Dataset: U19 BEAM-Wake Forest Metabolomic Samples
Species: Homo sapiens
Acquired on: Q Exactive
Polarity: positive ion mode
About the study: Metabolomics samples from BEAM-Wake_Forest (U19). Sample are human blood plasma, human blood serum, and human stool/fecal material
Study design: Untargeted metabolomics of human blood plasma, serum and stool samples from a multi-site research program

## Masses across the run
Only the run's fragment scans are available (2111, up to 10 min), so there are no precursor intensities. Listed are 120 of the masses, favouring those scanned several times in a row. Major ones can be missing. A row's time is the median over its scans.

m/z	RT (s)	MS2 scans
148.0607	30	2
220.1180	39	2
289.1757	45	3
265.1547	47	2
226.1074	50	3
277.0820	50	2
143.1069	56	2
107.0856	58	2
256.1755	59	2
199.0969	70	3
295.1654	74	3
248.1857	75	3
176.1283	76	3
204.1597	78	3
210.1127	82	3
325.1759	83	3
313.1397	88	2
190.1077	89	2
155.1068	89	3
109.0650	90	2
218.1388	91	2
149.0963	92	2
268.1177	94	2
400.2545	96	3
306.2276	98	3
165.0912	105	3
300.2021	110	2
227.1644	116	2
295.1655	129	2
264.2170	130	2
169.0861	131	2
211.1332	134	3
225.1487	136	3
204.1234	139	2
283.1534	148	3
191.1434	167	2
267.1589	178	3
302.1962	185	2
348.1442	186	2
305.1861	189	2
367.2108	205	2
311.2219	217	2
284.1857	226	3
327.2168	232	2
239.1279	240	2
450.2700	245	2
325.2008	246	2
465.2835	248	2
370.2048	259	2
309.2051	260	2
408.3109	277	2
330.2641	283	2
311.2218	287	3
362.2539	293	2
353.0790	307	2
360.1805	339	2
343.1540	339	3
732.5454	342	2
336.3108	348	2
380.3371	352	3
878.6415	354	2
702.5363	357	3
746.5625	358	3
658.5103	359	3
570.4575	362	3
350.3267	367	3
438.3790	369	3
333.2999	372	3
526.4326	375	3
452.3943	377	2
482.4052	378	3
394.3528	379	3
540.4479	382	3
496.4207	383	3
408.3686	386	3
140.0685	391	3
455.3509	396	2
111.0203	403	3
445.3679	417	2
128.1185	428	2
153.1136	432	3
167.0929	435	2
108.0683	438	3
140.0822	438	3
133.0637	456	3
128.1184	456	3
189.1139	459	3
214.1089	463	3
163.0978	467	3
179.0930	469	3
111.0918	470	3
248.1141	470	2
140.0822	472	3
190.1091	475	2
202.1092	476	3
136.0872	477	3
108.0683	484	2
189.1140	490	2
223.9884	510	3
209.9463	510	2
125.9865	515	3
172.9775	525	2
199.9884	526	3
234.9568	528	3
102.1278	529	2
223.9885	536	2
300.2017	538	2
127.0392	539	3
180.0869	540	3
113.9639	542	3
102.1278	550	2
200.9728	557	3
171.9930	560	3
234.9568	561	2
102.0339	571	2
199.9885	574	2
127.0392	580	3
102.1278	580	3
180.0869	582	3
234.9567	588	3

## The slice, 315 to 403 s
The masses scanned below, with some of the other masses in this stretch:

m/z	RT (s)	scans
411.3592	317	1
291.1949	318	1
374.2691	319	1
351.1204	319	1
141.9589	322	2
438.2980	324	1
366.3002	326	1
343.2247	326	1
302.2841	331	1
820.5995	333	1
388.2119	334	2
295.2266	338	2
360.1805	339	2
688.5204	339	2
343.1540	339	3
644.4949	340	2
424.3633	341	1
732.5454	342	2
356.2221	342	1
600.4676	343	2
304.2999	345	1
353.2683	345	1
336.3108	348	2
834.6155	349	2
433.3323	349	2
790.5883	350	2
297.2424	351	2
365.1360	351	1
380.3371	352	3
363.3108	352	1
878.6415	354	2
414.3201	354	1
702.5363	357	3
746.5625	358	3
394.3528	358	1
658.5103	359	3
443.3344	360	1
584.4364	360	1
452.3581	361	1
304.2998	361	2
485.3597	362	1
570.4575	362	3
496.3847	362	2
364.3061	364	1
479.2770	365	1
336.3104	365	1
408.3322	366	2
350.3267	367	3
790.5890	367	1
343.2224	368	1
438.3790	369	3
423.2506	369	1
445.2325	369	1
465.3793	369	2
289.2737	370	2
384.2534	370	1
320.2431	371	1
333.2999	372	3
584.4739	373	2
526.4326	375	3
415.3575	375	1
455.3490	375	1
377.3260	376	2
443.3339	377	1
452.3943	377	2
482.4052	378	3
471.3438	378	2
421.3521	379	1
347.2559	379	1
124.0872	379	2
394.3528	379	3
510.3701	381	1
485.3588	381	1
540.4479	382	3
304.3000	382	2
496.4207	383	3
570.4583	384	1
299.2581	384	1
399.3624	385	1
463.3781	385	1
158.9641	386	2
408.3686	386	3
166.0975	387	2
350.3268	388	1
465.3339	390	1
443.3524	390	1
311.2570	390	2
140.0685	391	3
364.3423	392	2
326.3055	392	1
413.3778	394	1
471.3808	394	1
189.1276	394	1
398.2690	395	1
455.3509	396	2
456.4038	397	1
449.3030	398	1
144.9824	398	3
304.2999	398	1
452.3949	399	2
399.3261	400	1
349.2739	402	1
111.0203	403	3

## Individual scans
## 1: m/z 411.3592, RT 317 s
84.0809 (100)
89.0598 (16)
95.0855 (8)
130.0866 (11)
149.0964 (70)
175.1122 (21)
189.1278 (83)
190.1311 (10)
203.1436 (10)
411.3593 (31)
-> C24H46N2O3, [M+H]+: FA 18:1 amide of lysine or an isomer (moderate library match). Double-bond position and branching are not determined. Compound class: N-acyl amide.
Fragment ions:
- m/z 84.0809 C5H10N+
- m/z 95.0855 C7H11+
- m/z 130.0866 C6H12NO2+
- m/z 149.0964 C10H13O+
- m/z 175.1122 C12H15O+
- m/z 189.1278 C13H17O+
- m/z 203.1436 C14H19O+
- m/z 411.3593 precursor

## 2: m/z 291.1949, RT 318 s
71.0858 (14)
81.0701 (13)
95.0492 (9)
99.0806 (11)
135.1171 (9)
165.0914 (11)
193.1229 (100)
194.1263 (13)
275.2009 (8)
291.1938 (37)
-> Ion formula C18H27O3+; adduct and structure open. (p = 0.99).
Fragment ions:
- m/z 71.0858 C5H11+
- m/z 81.0701 C6H9+
- m/z 95.0492 C6H7O+
- m/z 99.0806 C6H11O+
- m/z 135.1171 C10H15+
- m/z 165.0914 C10H13O2+
- m/z 193.1229 C12H17O2+
- m/z 291.1938 precursor

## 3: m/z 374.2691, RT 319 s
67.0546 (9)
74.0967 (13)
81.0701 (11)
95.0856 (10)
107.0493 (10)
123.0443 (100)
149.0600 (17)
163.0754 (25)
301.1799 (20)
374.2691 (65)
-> Ion formula C23H36NO3+; adduct and structure open. (p = 1.00). Class: Phenols.
Fragment ions:
- m/z 67.0546 C5H7+
- m/z 74.0967 C4H12N+
- m/z 81.0701 C6H9+
- m/z 95.0856 C7H11+
- m/z 107.0493 C7H7O+
- m/z 123.0443 C7H7O2+
- m/z 149.0600 C9H9O2+
- m/z 163.0754 C10H11O2+
- m/z 301.1799 C19H25O3+
- m/z 374.2691 precursor

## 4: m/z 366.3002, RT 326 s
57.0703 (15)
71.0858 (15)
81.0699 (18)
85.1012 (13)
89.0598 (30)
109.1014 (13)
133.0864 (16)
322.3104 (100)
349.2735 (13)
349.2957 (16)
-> Ion formula C22H40NO3+; adduct and structure open. (p = 0.99).
Fragment ions:
- m/z 57.0703 C4H9+
- m/z 71.0858 C5H11+
- m/z 81.0699 C6H9+
- m/z 85.1012 C6H13+
- m/z 109.1014 C8H13+
- m/z 322.3104 C21H40NO+
- m/z 349.2735 C22H37O3+

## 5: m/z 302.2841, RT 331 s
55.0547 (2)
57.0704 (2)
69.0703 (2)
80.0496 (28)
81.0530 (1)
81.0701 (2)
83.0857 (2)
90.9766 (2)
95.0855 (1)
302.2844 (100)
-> Ion formula C21H36N+; adduct and structure open. (p = 1.00).
Fragment ions:
- m/z 55.0547 C4H7+
- m/z 57.0704 C4H9+
- m/z 69.0703 C5H9+
- m/z 80.0496 C5H6N+
- m/z 81.0701 C6H9+
- m/z 83.0857 C6H11+
- m/z 95.0855 C7H11+
- m/z 302.2844 precursor

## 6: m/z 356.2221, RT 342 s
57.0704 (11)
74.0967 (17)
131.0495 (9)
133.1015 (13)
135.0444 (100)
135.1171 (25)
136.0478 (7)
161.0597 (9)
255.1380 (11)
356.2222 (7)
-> Ion formula C22H30NO3+; adduct and structure open. (p = 1.00). Class: Benzodioxoles.
Fragment ions:
- m/z 57.0704 C4H9+
- m/z 74.0967 C4H12N+
- m/z 131.0495 C9H7O+
- m/z 133.1015 C10H13+
- m/z 135.0444 C8H7O2+
- m/z 135.1171 C10H15+
- m/z 161.0597 C10H9O2+
- m/z 255.1380 C17H19O2+
- m/z 356.2222 precursor

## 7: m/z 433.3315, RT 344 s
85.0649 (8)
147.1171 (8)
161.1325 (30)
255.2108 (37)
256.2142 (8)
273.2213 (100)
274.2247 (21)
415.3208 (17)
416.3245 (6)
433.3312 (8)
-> Level 3: related to the [M+H]+ ion of Tigogenin, CC1CCC2(OC1)OC1CC3C4CCC5CC(O)CCC5(C)C4CCC3(C)C1C2C, with +O (+15.9949 Da). Ion C27H45O4+, neutral C27H44O4. Treat the relationship as a lead only.
Fragment ions:
- m/z 85.0649 C5H9O+
- m/z 147.1171 C11H15+
- m/z 161.1325 C12H17+
- m/z 255.2108 C19H27+
- m/z 273.2213 C19H29O+
- m/z 433.3312 precursor

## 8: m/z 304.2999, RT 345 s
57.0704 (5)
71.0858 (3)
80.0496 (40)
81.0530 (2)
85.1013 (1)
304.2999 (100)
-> Ion formula C21H38N+; adduct and structure open. (p = 1.00). Class: Pyridines and derivatives.
Fragment ions:
- m/z 57.0704 C4H9+
- m/z 71.0858 C5H11+
- m/z 80.0496 C5H6N+
- m/z 304.2999 precursor

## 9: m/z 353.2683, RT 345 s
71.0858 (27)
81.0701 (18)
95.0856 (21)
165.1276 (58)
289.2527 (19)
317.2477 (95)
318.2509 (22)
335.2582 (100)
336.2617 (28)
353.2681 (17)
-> Likely formula C21H36O4 ([M+H]+, ion C21H37O4+). (p = 0.92).
Fragment ions:
- m/z 71.0858 C5H11+
- m/z 81.0701 C6H9+
- m/z 95.0856 C7H11+
- m/z 165.1276 C11H17O+
- m/z 289.2527 C20H33O+
- m/z 317.2477 C21H33O2+
- m/z 335.2582 C21H35O3+
- m/z 353.2681 precursor

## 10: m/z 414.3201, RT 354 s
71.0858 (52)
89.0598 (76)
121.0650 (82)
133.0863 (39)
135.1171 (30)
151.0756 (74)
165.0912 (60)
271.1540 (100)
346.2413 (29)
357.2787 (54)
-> Likely formula C23H40O5 ([M+NH4]+, ion C23H44NO5+). (p = 0.91).
Fragment ions:
- m/z 71.0858 C5H11+
- m/z 121.0650 C8H9O+
- m/z 135.1171 C10H15+
- m/z 151.0756 C9H11O2+
- m/z 165.0912 C10H13O2+
- m/z 271.1540 C14H23O5+

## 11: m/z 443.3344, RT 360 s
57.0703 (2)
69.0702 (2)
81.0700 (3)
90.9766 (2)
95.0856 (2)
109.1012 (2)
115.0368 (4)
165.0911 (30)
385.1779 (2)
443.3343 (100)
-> Likely formula C23H48O6 ([M+Na]+, ion C23H48NaO6+). (p = 0.92). Class: Organooxygen compounds. This ion alone may not settle the call.
Fragment ions:
- m/z 57.0703 C4H9+
- m/z 69.0702 C5H9+
- m/z 81.0700 C6H9+
- m/z 95.0856 C7H11+
- m/z 109.1012 C8H13+
- m/z 115.0368 C3H8NaO3+
- m/z 165.0911 C10H13O2+
- m/z 443.3343 precursor

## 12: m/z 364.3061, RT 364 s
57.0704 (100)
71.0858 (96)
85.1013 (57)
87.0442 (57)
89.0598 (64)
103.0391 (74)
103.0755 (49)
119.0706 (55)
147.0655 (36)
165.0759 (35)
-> Likely formula C19H38O5 ([M+NH4]+, ion C19H42NO5+). (p = 0.95).
Fragment ions:
- m/z 57.0704 C4H9+
- m/z 71.0858 C5H11+
- m/z 85.1013 C6H13+
- m/z 87.0442 C4H7O2+
- m/z 103.0391 C4H7O3+
- m/z 103.0755 C5H11O2+
- m/z 119.0706 C5H11O3+
- m/z 147.0655 C6H11O4+
- m/z 165.0759 C6H13O5+
Possible structures for C19H38O5 [M+NH4]+ (probability):
- 2-[2-(2-tridecoxyethoxy)ethoxy]acetic acid, CCCCCCCCCCCCCOCCOCCOCC(=O)O (0.36)
- none of these (0.64)

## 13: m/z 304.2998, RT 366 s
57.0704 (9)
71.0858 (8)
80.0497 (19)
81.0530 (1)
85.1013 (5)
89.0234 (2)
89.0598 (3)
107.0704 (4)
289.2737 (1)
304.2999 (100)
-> Cetylpyridinium, CCCCCCCCCCCCCCCC[n+]1ccccc1 or a close isomer (C21H38N, [M]+). (p = 0.91). Class: Pyridines and derivatives.
Fragment ions:
- m/z 57.0704 C4H9+
- m/z 71.0858 C5H11+
- m/z 80.0497 C5H6N+
- m/z 85.1013 C6H13+
- m/z 304.2999 precursor

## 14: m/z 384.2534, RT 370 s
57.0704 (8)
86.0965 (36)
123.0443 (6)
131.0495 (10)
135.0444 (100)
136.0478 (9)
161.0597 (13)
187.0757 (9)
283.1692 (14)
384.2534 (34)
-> C24H33NO3, seen as [M+H]+. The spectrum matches guineensine, CC(C)CNC(=O)C=CC=CCCCCCCC=Cc1ccc2c(c1)OCO2 (MSI level 2). Chain isomers are possible. (Organoheterocyclic compounds > Benzodioxoles).
Fragment ions:
- m/z 57.0704 C4H9+
- m/z 86.0965 C5H12N+
- m/z 123.0443 C7H7O2+
- m/z 131.0495 C9H7O+
- m/z 135.0444 C8H7O2+
- m/z 161.0597 C10H9O2+
- m/z 187.0757 C12H11O2+
- m/z 283.1692 C19H23O2+
- m/z 384.2534 precursor

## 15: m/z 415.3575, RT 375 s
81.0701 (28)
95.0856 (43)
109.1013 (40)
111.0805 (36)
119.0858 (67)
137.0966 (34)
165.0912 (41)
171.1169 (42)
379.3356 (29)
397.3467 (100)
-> Ion formula C28H47O2+; adduct and structure open. (p = 1.00). Class: Steroids and steroid derivatives.
Fragment ions:
- m/z 81.0701 C6H9+
- m/z 95.0856 C7H11+
- m/z 109.1013 C8H13+
- m/z 111.0805 C7H11O+
- m/z 119.0858 C9H11+
- m/z 137.0966 C9H13O+
- m/z 165.0912 C10H13O2+
- m/z 171.1169 C13H15+
- m/z 379.3356 C28H43+
- m/z 397.3467 C28H45O+

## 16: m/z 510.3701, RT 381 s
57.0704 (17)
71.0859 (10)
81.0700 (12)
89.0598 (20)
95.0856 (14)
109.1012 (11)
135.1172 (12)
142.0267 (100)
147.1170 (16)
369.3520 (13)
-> Level 3: C29H52NO4P | [M+H]+ | C1CC2C3CC=C4CC(OP(=O)(O)OCCN)CCC4(C)C3CCC2(C)C1C(C)CCCC(C)C or isomer.
Fragment ions:
- m/z 71.0859 C5H11+
- m/z 81.0700 C6H9+
- m/z 95.0856 C7H11+
- m/z 109.1012 C8H13+
- m/z 135.1172 C10H15+
- m/z 142.0267 C2H9NO4P+
- m/z 147.1170 C11H15+
- m/z 369.3520 C27H45+

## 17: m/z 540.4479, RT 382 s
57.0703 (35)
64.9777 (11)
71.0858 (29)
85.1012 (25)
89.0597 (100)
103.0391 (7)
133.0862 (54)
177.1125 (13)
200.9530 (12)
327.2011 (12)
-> [M+NH4]+ of C28H58O8; a weak lead is CCCCCCCCCCCCCCOCCOCCOCCOCCOCCOCCOCCO or something close to it. (p = 0.62). Class: Organooxygen compounds.
Fragment ions:
- m/z 57.0703 C4H9+
- m/z 71.0858 C5H11+
- m/z 85.1012 C6H13+
- m/z 103.0391 C4H7O3+
- m/z 327.2011 C14H31O8+

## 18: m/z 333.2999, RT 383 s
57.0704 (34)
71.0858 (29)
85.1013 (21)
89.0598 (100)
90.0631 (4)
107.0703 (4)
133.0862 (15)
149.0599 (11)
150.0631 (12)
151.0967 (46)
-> [M+H]+ of C19H40O4; a weak lead is 2-[2-(2-tridecoxyethoxy)ethoxy]ethanol, CCCCCCCCCCCCCOCCOCCOCCO or something close to it. (p = 0.65). Class: Organooxygen compounds.
Fragment ions:
- m/z 57.0704 C4H9+
- m/z 71.0858 C5H11+
- m/z 85.1013 C6H13+
- m/z 151.0967 C6H15O4+

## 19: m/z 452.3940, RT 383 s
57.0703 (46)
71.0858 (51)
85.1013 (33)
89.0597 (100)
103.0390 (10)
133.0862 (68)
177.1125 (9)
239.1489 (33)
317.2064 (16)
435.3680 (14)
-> [M+NH4]+ of C24H50O6; a weak lead is CCCCCCCCCCCCCCOCCOCCOCCOCCOCCO or something close to it. (p = 0.56). Class: Organooxygen compounds.
Fragment ions:
- m/z 57.0703 C4H9+
- m/z 71.0858 C5H11+
- m/z 85.1013 C6H13+
- m/z 103.0390 C4H7O3+
- m/z 239.1489 C10H23O6+
- m/z 435.3680 C24H51O6+

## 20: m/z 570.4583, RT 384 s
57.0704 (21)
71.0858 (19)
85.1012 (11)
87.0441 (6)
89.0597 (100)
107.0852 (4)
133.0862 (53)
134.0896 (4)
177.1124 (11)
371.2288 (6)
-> [M+NH4]+ of C29H60O9; a weak lead is CCCCCCCCCCCCCOCCOCCOCCOCCOCCOCCOCCOCCO or something close to it. (p = 0.53). Class: Organooxygen compounds.
Fragment ions:
- m/z 57.0704 C4H9+
- m/z 71.0858 C5H11+
- m/z 85.1012 C6H13+
- m/z 87.0441 C4H7O2+
- m/z 89.0597 C4H9O2+
- m/z 133.0862 C6H13O3+
- m/z 177.1124 C8H17O4+
- m/z 371.2288 C16H35O9+

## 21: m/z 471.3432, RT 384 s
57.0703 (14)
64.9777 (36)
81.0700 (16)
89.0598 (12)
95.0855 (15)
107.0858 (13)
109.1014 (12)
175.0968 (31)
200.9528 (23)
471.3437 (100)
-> Tentative composition C25H47N2O6+. This ion alone may not settle the call. (p = 0.59).
Fragment ions:
- m/z 57.0703 C4H9+
- m/z 81.0700 C6H9+
- m/z 95.0855 C7H11+
- m/z 107.0858 C8H11+
- m/z 109.1014 C8H13+
- m/z 175.0968 C8H15O4+
- m/z 471.3437 precursor

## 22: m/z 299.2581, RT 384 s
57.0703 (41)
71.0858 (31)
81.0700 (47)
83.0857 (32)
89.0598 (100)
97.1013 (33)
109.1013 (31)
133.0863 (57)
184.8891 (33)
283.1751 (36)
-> Likely formula C18H34O3 ([M+H]+, ion C18H35O3+). (p = 0.78).
Fragment ions:
- m/z 57.0703 C4H9+
- m/z 71.0858 C5H11+
- m/z 81.0700 C6H9+
- m/z 83.0857 C6H11+
- m/z 97.1013 C7H13+
- m/z 109.1013 C8H13+
Possible structures for C18H34O3 [M+H]+ (probability):
- FA 18:1+1O, CCCCCCCCC1OC1CCCCCCCC(=O)O (0.06)
- 10-Oxooctadecanoic acid, CCCCCCCCC(=O)CCCCCCCCC(=O)O (0.04)
- none of these (0.90)

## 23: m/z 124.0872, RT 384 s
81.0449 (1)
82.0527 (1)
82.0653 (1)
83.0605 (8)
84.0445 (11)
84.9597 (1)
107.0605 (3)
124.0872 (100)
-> Ion formula C6H10N3+; adduct and structure open. (p = 0.99). Class: Diazines.
Fragment ions:
- m/z 81.0449 C4H5N2+
- m/z 82.0653 C5H8N+
- m/z 83.0605 C4H7N2+
- m/z 107.0605 C6H7N2+
- m/z 124.0872 precursor

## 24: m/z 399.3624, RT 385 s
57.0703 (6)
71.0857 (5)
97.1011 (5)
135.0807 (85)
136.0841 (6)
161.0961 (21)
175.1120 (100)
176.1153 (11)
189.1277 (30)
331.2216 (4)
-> Ion formula C28H47O+; adduct and structure open. (p = 0.96).
Fragment ions:
- m/z 57.0703 C4H9+
- m/z 71.0857 C5H11+
- m/z 97.1011 C7H13+
- m/z 135.0807 C9H11O+
- m/z 161.0961 C11H13O+
- m/z 175.1120 C12H15O+
- m/z 189.1277 C13H17O+
Possible structures (probability):
- CC(=CCCC1(C)CCc2ccc(C)c(C)c2O1)CCCC(C)CCCC(C)C as [M+H]+ (0.15)
- Beta-tocopherol, Cc1cc(O)c(C)c2c1OC(C)(CCCC(C)CCCC(C)CCCC(C)C)CC2 as [M+H-H2O]+ (0.04)
- none of these (0.81)

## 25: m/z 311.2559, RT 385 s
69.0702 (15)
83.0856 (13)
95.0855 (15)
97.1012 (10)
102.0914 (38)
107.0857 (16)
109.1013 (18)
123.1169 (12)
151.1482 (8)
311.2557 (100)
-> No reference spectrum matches. No formula scored well. Fragments with one fitting formula: 109.1013 C8H13+, 107.0857 C8H11+, 102.0914 C5H12NO+, 97.1012 C7H13+, 95.0855 C7H11+, 83.0856 C6H11+, 69.0702 C5H9+.

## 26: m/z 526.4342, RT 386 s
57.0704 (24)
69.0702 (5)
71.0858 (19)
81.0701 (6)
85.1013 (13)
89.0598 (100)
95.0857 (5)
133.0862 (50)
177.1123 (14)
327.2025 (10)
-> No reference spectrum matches. No formula scored well. Fragments with one fitting formula: 133.0862 C6H13O3+, 95.0857 C7H11+, 89.0598 C4H9O2+, 85.1013 C6H13+, 81.0701 C6H9+, 71.0858 C5H11+, 57.0704 C4H9+. Possible markers: 133.0862 (polyethylene glycol unit), 89.0598 (polyethylene glycol unit).

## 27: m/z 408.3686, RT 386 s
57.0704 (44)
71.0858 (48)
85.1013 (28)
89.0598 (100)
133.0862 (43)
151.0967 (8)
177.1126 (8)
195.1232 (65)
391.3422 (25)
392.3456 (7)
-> [M+NH4]+ of C22H46O5; a weak lead is 2-[2-[2-(2-tetradecoxyethoxy)ethoxy]ethoxy]ethanol, CCCCCCCCCCCCCCOCCOCCOCCOCCO or something close to it. (p = 0.68). Class: Organooxygen compounds.
Fragment ions:
- m/z 57.0704 C4H9+
- m/z 71.0858 C5H11+
- m/z 85.1013 C6H13+
- m/z 151.0967 C6H15O4+
- m/z 195.1232 C8H19O5+
- m/z 391.3422 C22H47O5+

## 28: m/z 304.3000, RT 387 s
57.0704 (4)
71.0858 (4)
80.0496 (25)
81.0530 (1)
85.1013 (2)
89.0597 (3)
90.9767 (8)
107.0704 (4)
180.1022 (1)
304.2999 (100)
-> [M]+ of C21H38N; a weak lead is Cetylpyridinium, CCCCCCCCCCCCCCCC[n+]1ccccc1 or something close to it. (p = 0.60). Class: Pyridines and derivatives.
Fragment ions:
- m/z 57.0704 C4H9+
- m/z 71.0858 C5H11+
- m/z 80.0496 C5H6N+
- m/z 85.1013 C6H13+
- m/z 304.2999 precursor

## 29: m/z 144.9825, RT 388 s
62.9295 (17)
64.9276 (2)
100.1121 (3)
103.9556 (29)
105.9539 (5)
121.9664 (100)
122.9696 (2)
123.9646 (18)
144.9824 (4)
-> Likely inorganic or metal-containing ion. (p = 0.80)

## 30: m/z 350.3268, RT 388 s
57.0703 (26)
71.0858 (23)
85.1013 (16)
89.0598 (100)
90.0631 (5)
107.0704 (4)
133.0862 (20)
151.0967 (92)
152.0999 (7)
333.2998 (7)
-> [M+NH4]+ of C19H40O4; a weak lead is 2-[2-(2-tridecoxyethoxy)ethoxy]ethanol, CCCCCCCCCCCCCOCCOCCOCCO or something close to it. (p = 0.59). Class: Organooxygen compounds.
Fragment ions:
- m/z 57.0703 C4H9+
- m/z 71.0858 C5H11+
- m/z 85.1013 C6H13+
- m/z 151.0967 C6H15O4+
- m/z 333.2998 C19H41O4+

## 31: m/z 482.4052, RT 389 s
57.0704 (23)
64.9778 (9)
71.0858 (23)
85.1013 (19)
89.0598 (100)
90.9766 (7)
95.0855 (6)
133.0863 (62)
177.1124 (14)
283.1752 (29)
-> Likely formula C25H52O7 ([M+NH4]+, ion C25H56NO7+). (p = 0.87). Class: Organooxygen compounds.
Fragment ions:
- m/z 57.0704 C4H9+
- m/z 71.0858 C5H11+
- m/z 85.1013 C6H13+
- m/z 95.0855 C7H11+
- m/z 283.1752 C12H27O7+
Possible structures for C25H52O7 [M+NH4]+ (probability):
- CCCCCCCCCCCCCOCCOCCOCCOCCOCCOCCO (0.28)
- CCCCCCCCCCCC(C)OCCOCCOCCOCCOCCOCCO (in silico) (0.06)
- none of these (0.66)

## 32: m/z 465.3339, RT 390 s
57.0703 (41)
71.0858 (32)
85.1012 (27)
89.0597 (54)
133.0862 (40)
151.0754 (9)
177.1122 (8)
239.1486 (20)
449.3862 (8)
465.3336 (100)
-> Ion formula C29H46NaO3+; adduct and structure open. This ion alone may not settle the call. (p = 0.96).
Fragment ions:
- m/z 57.0703 C4H9+
- m/z 71.0858 C5H11+
- m/z 85.1012 C6H13+
- m/z 151.0754 C9H11O2+
- m/z 465.3336 precursor

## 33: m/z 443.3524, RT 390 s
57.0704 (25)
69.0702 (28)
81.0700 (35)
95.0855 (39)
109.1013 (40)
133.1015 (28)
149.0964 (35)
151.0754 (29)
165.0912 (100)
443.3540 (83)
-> Ion formula C29H47O3+; adduct and structure open. (p = 0.99).
Fragment ions:
- m/z 57.0704 C4H9+
- m/z 69.0702 C5H9+
- m/z 81.0700 C6H9+
- m/z 95.0855 C7H11+
- m/z 109.1013 C8H13+
- m/z 133.1015 C10H13+
- m/z 149.0964 C10H13O+
- m/z 151.0754 C9H11O2+
- m/z 165.0912 C10H13O2+
- m/z 443.3540 precursor

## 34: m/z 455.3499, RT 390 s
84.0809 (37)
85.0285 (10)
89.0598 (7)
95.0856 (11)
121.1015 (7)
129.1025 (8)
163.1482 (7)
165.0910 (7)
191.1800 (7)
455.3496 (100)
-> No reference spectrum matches. No formula scored well. Fragments with one fitting formula: 163.1482 C12H19+, 129.1025 C6H13N2O+, 121.1015 C9H13+, 95.0856 C7H11+, 89.0598 C4H9O2+, 85.0285 C4H5O2+, 84.0809 C5H10N+. Possible markers: 89.0598 (polyethylene glycol unit), 84.0809 (lysine or pipecolate immonium).

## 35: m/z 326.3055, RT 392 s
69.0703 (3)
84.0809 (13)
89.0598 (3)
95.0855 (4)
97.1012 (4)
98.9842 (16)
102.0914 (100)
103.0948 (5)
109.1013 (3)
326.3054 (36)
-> Ion formula C20H40NO2+; adduct and structure open. (p = 1.00).
Fragment ions:
- m/z 84.0809 C5H10N+
- m/z 102.0914 C5H12NO+
- m/z 326.3054 precursor

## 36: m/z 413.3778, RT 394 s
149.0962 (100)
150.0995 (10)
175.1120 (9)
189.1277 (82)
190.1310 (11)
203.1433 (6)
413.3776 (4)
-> Ion formula C29H49O+; adduct and structure open. (p = 1.00). Class: Prenol lipids.
Fragment ions:
- m/z 149.0962 C10H13O+
- m/z 175.1120 C12H15O+
- m/z 189.1277 C13H17O+
- m/z 203.1433 C14H19O+
- m/z 413.3776 precursor

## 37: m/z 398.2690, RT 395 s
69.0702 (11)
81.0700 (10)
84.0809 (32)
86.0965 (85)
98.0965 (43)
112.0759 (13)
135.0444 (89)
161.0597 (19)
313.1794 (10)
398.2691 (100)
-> Likely formula C25H35NO3 ([M+H]+, ion C25H36NO3+). (p = 0.97). Class: Benzodioxoles.
Fragment ions:
- m/z 69.0702 C5H9+
- m/z 81.0700 C6H9+
- m/z 84.0809 C5H10N+
- m/z 86.0965 C5H12N+
- m/z 98.0965 C6H12N+
- m/z 112.0759 C6H10NO+
- m/z 135.0444 C8H7O2+
- m/z 161.0597 C10H9O2+
- m/z 313.1794 C20H25O3+
- m/z 398.2691 precursor
Possible structures for C25H35NO3 [M+H]+ (probability):
- O=C(C=CCCCCCCCCC=Cc1ccc2c(c1)OCO2)N1CCCCC1 (0.48)
- none of these (0.52)

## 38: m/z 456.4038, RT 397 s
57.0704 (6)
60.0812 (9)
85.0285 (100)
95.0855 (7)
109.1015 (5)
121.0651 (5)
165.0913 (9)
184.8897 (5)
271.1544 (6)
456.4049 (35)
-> Lipid: CAR 20:0 (C27H53NO4, [M+H]+).
Fragment ions:
- m/z 57.0704 C4H9+
- m/z 60.0812 C3H10N+
- m/z 85.0285 C4H5O2+
- m/z 95.0855 C7H11+
- m/z 109.1015 C8H13+
- m/z 121.0651 C8H9O+
- m/z 165.0913 C10H13O2+
- m/z 456.4049 precursor

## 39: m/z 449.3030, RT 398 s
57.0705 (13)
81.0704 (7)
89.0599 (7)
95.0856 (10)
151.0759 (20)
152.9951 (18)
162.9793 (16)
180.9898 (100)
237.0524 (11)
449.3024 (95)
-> Likely formula C28H42O3 ([M+Na]+, ion C28H42NaO3+). This ion alone may not settle the call. (p = 0.78).
Fragment ions:
- m/z 57.0705 C4H9+
- m/z 81.0704 C6H9+
- m/z 95.0856 C7H11+
- m/z 151.0759 C9H11O2+
- m/z 237.0524 C13H10NaO3+
- m/z 449.3024 precursor

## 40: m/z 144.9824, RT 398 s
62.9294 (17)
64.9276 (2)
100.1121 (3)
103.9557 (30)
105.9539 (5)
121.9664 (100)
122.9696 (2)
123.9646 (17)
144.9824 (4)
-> Likely inorganic or metal-containing ion. (p = 0.80)

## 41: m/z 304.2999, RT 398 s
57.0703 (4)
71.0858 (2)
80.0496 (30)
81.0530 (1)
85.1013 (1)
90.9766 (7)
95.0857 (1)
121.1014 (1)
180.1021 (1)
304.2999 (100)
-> [M]+ of C21H38N; a weak lead is Cetylpyridinium, CCCCCCCCCCCCCCCC[n+]1ccccc1 or something close to it. (p = 0.61). Class: Pyridines and derivatives.
Fragment ions:
- m/z 57.0703 C4H9+
- m/z 71.0858 C5H11+
- m/z 80.0496 C5H6N+
- m/z 304.2999 precursor

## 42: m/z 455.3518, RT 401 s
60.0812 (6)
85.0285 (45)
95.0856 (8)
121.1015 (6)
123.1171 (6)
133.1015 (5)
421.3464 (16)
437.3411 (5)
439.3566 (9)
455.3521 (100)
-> Ion formula C30H47O3+; adduct and structure open. (p = 1.00). Class: Prenol lipids.
Fragment ions:
- m/z 85.0285 C4H5O2+
- m/z 95.0856 C7H11+
- m/z 121.1015 C9H13+
- m/z 123.1171 C9H15+
- m/z 133.1015 C10H13+
- m/z 437.3411 C30H45O2+
- m/z 455.3521 precursor

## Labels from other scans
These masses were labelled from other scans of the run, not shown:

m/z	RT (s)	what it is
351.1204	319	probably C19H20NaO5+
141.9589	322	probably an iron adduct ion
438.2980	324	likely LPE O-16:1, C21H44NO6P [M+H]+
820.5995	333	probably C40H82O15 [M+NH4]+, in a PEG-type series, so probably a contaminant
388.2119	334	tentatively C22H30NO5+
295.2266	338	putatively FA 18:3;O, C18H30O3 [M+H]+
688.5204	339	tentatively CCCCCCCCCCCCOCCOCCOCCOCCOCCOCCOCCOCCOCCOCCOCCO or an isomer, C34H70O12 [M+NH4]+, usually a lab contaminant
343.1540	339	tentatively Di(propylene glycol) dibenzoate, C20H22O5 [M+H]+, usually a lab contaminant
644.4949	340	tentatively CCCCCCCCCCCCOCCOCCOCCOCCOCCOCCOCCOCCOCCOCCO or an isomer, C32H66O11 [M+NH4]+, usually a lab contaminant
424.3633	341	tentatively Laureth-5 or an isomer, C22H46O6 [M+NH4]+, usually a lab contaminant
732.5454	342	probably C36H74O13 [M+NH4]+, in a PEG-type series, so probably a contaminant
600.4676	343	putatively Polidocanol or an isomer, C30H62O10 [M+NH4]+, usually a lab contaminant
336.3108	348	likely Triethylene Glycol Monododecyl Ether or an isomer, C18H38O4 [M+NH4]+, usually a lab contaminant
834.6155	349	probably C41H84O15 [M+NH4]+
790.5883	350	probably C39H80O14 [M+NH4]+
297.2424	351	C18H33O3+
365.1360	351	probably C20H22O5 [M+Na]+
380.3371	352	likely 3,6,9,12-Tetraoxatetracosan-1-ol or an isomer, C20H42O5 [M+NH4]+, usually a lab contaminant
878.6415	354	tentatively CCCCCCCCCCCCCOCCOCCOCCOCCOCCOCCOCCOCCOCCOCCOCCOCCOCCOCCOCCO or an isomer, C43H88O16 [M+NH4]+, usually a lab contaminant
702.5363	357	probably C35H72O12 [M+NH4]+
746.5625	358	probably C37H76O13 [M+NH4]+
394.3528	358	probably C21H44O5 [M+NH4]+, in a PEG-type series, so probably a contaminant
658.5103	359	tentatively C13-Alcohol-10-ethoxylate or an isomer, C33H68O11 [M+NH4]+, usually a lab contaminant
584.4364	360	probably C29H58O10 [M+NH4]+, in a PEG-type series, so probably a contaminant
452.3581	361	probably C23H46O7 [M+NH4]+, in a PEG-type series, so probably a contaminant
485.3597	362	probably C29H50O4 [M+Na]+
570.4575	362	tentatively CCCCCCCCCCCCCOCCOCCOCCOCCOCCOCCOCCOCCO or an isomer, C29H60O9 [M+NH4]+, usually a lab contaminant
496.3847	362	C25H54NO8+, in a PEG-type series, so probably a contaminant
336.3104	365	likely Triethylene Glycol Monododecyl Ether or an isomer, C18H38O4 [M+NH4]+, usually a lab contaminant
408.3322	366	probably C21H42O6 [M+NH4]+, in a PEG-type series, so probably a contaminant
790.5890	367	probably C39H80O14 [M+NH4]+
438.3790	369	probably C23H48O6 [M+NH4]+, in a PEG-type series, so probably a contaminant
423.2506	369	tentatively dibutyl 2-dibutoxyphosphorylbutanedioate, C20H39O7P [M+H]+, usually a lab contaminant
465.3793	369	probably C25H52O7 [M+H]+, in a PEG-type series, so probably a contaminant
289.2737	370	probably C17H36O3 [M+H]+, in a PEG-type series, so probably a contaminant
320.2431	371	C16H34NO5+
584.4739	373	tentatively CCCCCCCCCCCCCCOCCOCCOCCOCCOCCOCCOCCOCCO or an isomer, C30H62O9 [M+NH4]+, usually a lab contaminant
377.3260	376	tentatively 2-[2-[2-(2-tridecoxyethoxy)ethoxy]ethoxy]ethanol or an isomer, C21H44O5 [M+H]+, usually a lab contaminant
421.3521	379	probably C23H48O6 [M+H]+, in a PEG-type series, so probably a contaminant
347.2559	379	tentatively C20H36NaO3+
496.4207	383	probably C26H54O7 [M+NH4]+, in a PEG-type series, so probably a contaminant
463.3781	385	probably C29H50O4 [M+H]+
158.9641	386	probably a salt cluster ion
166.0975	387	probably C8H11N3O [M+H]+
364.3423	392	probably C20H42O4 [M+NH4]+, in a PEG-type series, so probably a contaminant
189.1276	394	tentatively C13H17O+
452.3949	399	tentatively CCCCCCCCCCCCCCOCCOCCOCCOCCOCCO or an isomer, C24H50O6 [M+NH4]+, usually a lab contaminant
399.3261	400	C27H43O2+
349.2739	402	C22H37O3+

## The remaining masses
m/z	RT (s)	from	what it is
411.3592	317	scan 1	tentatively FA 18:1 amide of lysine or an isomer, C24H46N2O3 [M+H]+
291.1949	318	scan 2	C18H27O3+
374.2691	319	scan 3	C23H36NO3+
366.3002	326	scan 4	C22H40NO3+
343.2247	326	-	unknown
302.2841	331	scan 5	C21H36N+
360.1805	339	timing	probably [M+NH4]+ of the molecule that gives 343.1540 (tentatively Di(propylene glycol) dibenzoate), usually a lab contaminant
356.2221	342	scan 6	C22H30NO3+
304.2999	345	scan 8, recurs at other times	C21H38N+ (perhaps background, or a peak's tail)
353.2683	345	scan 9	probably C21H36O4 [M+H]+
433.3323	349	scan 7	probably C27H44O4 [M+H]+
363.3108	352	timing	probably [M+H]+ of the molecule that gives 380.3371 (likely 3,6,9,12-Tetraoxatetracosan-1-ol or an isomer), usually a lab contaminant
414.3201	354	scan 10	probably C23H40O5 [M+NH4]+
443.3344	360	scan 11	probably C23H48O6 [M+Na]+
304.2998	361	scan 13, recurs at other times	Cetylpyridinium or an isomer, C21H38N [M]+, usually a lab contaminant (perhaps background, or a peak's tail)
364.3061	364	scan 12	probably C19H38O5 [M+NH4]+, in a PEG-type series, so probably a contaminant
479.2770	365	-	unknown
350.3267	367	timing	probably [M+NH4]+ of the molecule that gives 333.2999 (tentatively 2-[2-(2-tridecoxyethoxy)ethoxy]ethanol or an isomer), usually a lab contaminant
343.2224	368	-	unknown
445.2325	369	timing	probably [M+Na]+ of the molecule that gives 423.2506 (tentatively dibutyl 2-dibutoxyphosphorylbutanedioate), usually a lab contaminant
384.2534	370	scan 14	putatively guineensine or an isomer, C24H33NO3 [M+H]+
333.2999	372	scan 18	tentatively 2-[2-(2-tridecoxyethoxy)ethoxy]ethanol or an isomer, C19H40O4 [M+H]+, usually a lab contaminant
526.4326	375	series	probably an ethoxylated polymer, one of a series 44.026 Da apart in neutral mass
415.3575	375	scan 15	C28H47O2+
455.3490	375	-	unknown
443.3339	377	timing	probably [M+Na]+ of the molecule that gives 421.3521 (C23H48O6), in a PEG-type series, so probably a contaminant
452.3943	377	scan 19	tentatively CCCCCCCCCCCCCCOCCOCCOCCOCCOCCO or an isomer, C24H50O6 [M+NH4]+, usually a lab contaminant
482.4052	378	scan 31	probably C25H52O7 [M+NH4]+, in a PEG-type series, so probably a contaminant
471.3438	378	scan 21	tentatively C25H47N2O6+
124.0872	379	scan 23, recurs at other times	C6H10N3+ (perhaps background, or a peak's tail)
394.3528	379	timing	probably [M+NH4]+ of the molecule that gives 377.3260 (C21H44O5), usually a lab contaminant
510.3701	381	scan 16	tentatively CC(C)CCCC(C)C1CCC2C3CC=C4CC(OP(=O)(O)OCCN)CCC4(C)C3CCC12C or an isomer, C29H52NO4P [M+H]+
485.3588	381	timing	probably [M+Na]+ of the molecule that gives 463.3781 (C29H50O4)
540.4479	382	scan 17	tentatively CCCCCCCCCCCCCCOCCOCCOCCOCCOCCOCCOCCO or an isomer, C28H58O8 [M+NH4]+, usually a lab contaminant
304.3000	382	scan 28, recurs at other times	tentatively Cetylpyridinium or an isomer, C21H38N [M]+, usually a lab contaminant (perhaps background, or a peak's tail)
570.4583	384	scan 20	tentatively CCCCCCCCCCCCCOCCOCCOCCOCCOCCOCCOCCOCCO or an isomer, C29H60O9 [M+NH4]+, usually a lab contaminant
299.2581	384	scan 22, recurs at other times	probably C18H34O3 [M+H]+ (perhaps background, or a peak's tail)
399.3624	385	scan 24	C28H47O+
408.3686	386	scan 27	tentatively 2-[2-[2-(2-tetradecoxyethoxy)ethoxy]ethoxy]ethanol or an isomer, C22H46O5 [M+NH4]+, usually a lab contaminant
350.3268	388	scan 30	tentatively 2-[2-(2-tridecoxyethoxy)ethoxy]ethanol or an isomer, C19H40O4 [M+NH4]+, usually a lab contaminant
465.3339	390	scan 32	probably C29H46NaO3+
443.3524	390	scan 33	C29H47O3+
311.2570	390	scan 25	unknown
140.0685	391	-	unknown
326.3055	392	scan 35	C20H40NO2+
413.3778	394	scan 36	C29H49O+
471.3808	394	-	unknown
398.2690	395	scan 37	probably C25H35NO3 [M+H]+
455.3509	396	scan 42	C30H47O3+
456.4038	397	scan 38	CAR 20:0, C27H53NO4 [M+H]+
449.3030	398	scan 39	probably C28H42O3 [M+Na]+
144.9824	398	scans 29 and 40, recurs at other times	probably an inorganic or metal-containing ion (perhaps background, or a peak's tail)
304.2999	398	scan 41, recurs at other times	tentatively Cetylpyridinium or an isomer, C21H38N [M]+, usually a lab contaminant (perhaps background, or a peak's tail)
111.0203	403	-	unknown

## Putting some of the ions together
- At 339 s, 2 masses probably come from one molecule, tentatively Di(propylene glycol) dibenzoate (C20H22O5), usually a lab contaminant: 343.1540 [M+H]+ and 360.1805 [M+NH4]+.
- At 352 s, 2 masses probably come from one molecule, likely 3,6,9,12-Tetraoxatetracosan-1-ol or an isomer (C20H42O5), usually a lab contaminant: 380.3371 [M+NH4]+ and 363.3108 [M+H]+.
- At 369 s, 2 masses probably come from one molecule, tentatively dibutyl 2-dibutoxyphosphorylbutanedioate (C20H39O7P), usually a lab contaminant: 423.2506 [M+H]+ and 445.2325 [M+Na]+.
- At 372 s, 2 masses probably come from one molecule, tentatively 2-[2-(2-tridecoxyethoxy)ethoxy]ethanol or an isomer (C19H40O4), usually a lab contaminant: 333.2999 [M+H]+ and 350.3267 [M+NH4]+.
- At 376 s, 2 masses probably come from one molecule, tentatively 2-[2-[2-(2-tridecoxyethoxy)ethoxy]ethoxy]ethanol or an isomer (C21H44O5), usually a lab contaminant: 377.3260 [M+H]+ and 394.3528 [M+NH4]+.
- At 379 s, 2 masses probably come from one molecule, C23H48O6, in a PEG-type series, so probably a contaminant: 421.3521 [M+H]+ and 443.3339 [M+Na]+.
- At 385 s, 2 masses probably come from one molecule, C29H50O4: 463.3781 [M+H]+ and 485.3588 [M+Na]+.